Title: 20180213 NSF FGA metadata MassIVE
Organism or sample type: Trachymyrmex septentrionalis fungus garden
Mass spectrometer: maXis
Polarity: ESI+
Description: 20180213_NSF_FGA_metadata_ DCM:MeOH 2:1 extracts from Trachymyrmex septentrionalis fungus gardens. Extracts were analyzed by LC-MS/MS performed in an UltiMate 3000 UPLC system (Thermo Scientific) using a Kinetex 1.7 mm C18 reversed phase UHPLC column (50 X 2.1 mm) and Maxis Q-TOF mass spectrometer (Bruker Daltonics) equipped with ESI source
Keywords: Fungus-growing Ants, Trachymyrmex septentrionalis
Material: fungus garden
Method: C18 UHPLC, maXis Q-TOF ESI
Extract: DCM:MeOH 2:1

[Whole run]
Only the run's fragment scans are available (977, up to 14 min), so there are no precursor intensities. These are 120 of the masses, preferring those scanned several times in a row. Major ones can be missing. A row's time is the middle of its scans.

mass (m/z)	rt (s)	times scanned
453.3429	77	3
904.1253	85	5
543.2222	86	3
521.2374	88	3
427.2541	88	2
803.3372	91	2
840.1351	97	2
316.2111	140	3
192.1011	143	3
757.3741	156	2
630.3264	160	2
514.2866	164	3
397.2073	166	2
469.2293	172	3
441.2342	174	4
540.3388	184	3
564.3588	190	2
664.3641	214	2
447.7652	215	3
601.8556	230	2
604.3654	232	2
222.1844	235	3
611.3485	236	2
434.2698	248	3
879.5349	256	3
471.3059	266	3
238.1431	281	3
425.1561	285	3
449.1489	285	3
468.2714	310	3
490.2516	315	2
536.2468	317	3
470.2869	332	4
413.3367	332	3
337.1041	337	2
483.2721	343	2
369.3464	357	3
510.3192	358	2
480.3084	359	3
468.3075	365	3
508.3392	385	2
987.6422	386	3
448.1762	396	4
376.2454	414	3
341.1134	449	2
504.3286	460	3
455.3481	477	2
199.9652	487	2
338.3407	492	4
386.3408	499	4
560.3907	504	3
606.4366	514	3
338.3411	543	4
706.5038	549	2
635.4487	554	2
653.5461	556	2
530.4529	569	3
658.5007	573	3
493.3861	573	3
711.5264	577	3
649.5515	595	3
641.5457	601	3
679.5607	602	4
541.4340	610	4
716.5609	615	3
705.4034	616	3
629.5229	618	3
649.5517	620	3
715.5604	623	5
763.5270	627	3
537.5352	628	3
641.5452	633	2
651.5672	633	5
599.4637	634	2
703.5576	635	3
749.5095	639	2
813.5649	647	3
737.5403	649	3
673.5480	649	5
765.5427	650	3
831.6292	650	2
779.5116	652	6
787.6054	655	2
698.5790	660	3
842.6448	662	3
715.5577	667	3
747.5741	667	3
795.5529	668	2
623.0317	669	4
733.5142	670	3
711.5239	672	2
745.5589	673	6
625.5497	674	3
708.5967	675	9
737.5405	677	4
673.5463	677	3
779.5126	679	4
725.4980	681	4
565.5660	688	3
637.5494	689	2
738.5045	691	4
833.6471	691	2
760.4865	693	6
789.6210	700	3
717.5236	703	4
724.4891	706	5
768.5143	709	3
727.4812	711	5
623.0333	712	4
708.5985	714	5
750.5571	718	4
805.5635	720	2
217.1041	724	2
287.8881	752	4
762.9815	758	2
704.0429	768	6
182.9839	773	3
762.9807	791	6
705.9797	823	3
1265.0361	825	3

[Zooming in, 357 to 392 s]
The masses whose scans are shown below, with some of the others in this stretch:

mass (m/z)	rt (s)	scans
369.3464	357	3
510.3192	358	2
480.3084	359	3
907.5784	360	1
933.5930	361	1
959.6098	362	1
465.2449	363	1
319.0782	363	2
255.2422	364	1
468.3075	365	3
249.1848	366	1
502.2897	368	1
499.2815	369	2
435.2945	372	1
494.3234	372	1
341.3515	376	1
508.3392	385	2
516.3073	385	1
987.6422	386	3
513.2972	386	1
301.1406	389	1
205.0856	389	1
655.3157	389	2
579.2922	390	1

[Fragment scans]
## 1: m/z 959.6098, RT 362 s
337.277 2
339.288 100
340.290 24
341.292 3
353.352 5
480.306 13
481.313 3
Tentative composition C46H93N2O14P2+.
Peak assignments: m/z 339.288 C21H39O3+ | m/z 353.352 C22H45N2O+

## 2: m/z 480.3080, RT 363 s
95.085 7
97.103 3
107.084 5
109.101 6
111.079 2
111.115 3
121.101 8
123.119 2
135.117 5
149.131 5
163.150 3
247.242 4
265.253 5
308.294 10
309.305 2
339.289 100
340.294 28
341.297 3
LPE 18:1, C23H46NO7P, [M+H]+; lysophosphatidylethanolamine by its class-specific fragments. The chain is known only by its carbons and double bonds.
Peak assignments: m/z 95.085 C7H11+ | m/z 107.084 C8H11+ | m/z 109.101 C8H13+ | m/z 121.101 C9H13+ | m/z 135.117 C10H15+ | m/z 149.131 C11H17+ | m/z 247.242 C18H31+ | m/z 265.253 C18H33O+ | m/z 308.294 C20H38NO+ | m/z 339.289 C21H39O3+

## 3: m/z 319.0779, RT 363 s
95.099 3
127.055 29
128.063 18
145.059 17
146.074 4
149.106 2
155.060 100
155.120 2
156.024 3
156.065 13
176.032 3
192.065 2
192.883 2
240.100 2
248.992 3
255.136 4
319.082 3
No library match. Ranked ion formulas (unconfirmed): C11H15N2O9+ 0.12. Fragments with one fitting formula: 145.059 C5H9N2O3+, 127.055 C10H7+.

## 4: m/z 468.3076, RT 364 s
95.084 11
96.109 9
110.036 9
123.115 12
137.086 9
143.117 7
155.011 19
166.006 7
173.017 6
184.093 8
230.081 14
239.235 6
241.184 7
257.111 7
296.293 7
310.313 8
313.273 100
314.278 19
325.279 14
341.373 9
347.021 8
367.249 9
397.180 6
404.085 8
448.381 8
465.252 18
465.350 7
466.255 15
A weak lead: LPA 19:1, C22H43O7P, [M+NH4]+.
Peak assignments: m/z 155.011 C3H8O5P+ | m/z 239.235 C16H31O+ | m/z 296.293 C19H38NO+ | m/z 313.273 C19H37O3+

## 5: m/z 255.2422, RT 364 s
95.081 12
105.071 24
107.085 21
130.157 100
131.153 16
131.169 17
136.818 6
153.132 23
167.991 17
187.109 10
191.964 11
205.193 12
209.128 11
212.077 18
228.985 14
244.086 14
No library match. No confident formula. Fragments with one fitting formula: 131.153 C7H19N2+.

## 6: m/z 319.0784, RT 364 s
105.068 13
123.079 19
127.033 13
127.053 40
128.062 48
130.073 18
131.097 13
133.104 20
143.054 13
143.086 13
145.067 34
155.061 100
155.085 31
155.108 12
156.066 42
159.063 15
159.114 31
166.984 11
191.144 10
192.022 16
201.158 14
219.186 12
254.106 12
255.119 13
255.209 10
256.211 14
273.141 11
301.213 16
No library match. No confident formula. Fragments with one fitting formula: 155.085 C12H11+.

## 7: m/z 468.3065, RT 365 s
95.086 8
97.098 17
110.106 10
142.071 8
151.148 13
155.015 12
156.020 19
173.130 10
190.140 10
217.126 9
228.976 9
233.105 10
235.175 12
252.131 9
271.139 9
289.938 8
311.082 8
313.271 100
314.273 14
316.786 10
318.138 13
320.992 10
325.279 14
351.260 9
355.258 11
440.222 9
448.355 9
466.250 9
Ion formula C22H47NO7P+; adduct and structure open. Class: Glycerophospholipids. This scan alone may not settle the call.
Peak assignments: m/z 95.086 C7H11+ | m/z 151.148 C11H19+ | m/z 313.271 C19H37O3+ | m/z 355.258 C17H40O5P+

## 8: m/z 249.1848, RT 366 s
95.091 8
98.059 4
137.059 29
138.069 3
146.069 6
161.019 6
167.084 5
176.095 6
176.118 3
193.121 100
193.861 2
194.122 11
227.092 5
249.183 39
Tentative composition C16H25O2+. This scan alone may not settle the call.
Peak assignments: m/z 137.059 C8H9O2+ | m/z 193.121 C12H17O2+ (C4H8 lost) | m/z 249.183 C16H25O2+ precursor

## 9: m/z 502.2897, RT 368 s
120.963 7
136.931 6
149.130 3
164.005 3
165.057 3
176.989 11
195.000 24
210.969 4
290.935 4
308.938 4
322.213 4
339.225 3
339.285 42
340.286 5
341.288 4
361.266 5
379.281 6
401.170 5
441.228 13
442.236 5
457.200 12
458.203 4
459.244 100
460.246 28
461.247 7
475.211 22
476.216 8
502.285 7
Tentative: LPE 18:1 (C23H46NO7P, [M+Na]+).
Peak assignments: m/z 339.285 C19H40NaO3+ | m/z 379.281 C21H40NaO4+ | m/z 459.244 C21H41NaO7P+ (C2H5N lost) | m/z 502.285 C23H46NNaO7P+ precursor

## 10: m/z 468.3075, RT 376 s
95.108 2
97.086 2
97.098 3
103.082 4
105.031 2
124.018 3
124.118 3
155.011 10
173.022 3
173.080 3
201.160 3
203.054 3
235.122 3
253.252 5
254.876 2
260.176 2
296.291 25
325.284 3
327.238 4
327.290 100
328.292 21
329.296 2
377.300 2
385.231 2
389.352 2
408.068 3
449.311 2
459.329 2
LPE 17:0, C22H46NO7P, [M+H]+; lysophosphatidylethanolamine by its class-specific fragments. Branching and the place of the chain on the backbone are not determined.
Peak assignments: m/z 155.011 C3H8O5P+ | m/z 253.252 C17H33O+ | m/z 327.290 C20H39O3+

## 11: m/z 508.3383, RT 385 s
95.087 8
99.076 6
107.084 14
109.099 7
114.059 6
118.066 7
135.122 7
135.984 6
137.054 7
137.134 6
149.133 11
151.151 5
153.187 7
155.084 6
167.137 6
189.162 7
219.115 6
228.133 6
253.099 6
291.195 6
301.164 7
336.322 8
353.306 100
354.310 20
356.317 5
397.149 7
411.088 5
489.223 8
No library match. No confident formula. Fragments with one fitting formula: 149.133 C11H17+, 118.066 C8H8N+.

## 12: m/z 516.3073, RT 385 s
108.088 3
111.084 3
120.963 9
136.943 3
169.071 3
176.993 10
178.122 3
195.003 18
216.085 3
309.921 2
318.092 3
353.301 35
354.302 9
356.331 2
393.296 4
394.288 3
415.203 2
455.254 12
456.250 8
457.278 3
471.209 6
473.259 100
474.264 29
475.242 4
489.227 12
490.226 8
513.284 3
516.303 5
Ion C24H48NNaO7P+, likely [M+Na]+ of C24H48NO7P; structure open. Class: Glycerophospholipids.
Peak assignments: m/z 195.003 C3H9NaO6P+ | m/z 455.254 C22H41NaO6P+ (C2H7NO lost) | m/z 456.250 C21H40NNaO6P+ (C3H8O lost) | m/z 473.259 C22H43NaO7P+ (C2H5N lost) | m/z 516.303 C24H48NNaO7P+ precursor

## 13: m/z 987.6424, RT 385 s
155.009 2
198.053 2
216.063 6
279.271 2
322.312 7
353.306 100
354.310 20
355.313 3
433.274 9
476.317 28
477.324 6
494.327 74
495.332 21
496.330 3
Elutes with scan 12, and the two masses fit one molecule, C24H48NO7P, as [M+Na]+ there and [2M+H]+ here. That would make the ion C48H97N2O14P2+.
Peak assignments: m/z 322.312 C21H40NO+

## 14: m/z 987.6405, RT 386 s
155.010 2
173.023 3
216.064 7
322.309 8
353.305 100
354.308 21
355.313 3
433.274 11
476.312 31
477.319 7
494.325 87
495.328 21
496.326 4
Comes out with scan 12, and together they fit one molecule, C24H48NO7P, as [M+Na]+ there and [2M+H]+ here. So this ion is probably C48H97N2O14P2+.
Peak assignments: m/z 322.309 C21H40NO+

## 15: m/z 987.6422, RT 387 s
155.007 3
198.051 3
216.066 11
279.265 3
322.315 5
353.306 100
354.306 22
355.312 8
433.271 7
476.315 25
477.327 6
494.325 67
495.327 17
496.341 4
Elutes with scan 12, and the two masses fit one molecule, C24H48NO7P, as [M+Na]+ there and [2M+H]+ here. That would make the ion C48H97N2O14P2+.
Peak assignments: m/z 216.066 C12H10NO3+

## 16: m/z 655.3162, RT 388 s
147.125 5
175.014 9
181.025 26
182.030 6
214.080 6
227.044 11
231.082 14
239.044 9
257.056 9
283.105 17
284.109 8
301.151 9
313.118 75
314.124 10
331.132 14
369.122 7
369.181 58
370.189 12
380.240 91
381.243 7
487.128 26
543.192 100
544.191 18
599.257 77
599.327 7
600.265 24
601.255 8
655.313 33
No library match. No confident formula. Precursor loses C4H8 to 599.257. Fragments with one fitting formula: 147.125 C5H15N4O+.

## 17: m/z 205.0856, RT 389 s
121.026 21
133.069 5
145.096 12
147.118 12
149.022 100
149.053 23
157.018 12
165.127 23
Ion C12H13O3+, likely [M+H]+ of C12H12O3; structure open. Much of the strong signal is not assigned to this ion.

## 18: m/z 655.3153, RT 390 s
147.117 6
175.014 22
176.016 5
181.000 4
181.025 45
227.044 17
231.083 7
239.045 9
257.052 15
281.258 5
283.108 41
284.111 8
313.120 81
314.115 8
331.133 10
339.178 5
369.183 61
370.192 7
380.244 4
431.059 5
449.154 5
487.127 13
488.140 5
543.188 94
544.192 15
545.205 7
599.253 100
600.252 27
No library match. No confident formula. Precursor loses C4H8 to 599.253. Fragments with one fitting formula: 147.117 C11H15+.

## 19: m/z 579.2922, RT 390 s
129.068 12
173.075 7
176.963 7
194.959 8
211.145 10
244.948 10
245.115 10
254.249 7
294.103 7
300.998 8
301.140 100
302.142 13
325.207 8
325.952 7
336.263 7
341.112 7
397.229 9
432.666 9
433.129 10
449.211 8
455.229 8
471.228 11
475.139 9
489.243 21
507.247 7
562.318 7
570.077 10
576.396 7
Tentative composition C32H44NaO8+. This scan alone may not settle the call.

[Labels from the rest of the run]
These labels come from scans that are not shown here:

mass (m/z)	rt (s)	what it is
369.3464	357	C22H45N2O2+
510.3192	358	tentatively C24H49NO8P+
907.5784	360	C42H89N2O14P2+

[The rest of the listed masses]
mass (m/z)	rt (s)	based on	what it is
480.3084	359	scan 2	LPE 18:1, C23H46NO7P [M+H]+
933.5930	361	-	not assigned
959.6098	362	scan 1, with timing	probably [2M+H]+ of the molecule that gives 480.3084 (LPE 18:1)
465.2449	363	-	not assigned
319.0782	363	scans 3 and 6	not assigned
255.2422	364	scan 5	not assigned
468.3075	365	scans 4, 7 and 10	LPE 17:0, C22H46NO7P [M+H]+
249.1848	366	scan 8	tentatively C16H25O2+
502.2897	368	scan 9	tentatively LPE 18:1 or an isomer, C23H46NO7P [M+Na]+
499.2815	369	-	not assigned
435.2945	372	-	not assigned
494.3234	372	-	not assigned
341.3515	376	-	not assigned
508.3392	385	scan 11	not assigned
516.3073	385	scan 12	probably C24H48NO7P [M+Na]+
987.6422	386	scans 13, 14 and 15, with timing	probably [2M+H]+ of the molecule that gives 516.3073 (C24H48NO7P)
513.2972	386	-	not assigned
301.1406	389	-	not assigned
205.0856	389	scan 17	probably C12H12O3 [M+H]+ (the spectrum may be mixed)
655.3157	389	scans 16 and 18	not assigned
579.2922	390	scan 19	tentatively C32H44NaO8+

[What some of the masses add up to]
- At 359 s, 2 masses probably come from one molecule, LPE 18:1 (C23H46NO7P): 480.3084 [M+H]+ and 959.6098 [2M+H]+.
- At 385 s, 2 masses probably come from one molecule, C24H48NO7P: 516.3073 [M+Na]+ and 987.6422 [2M+H]+.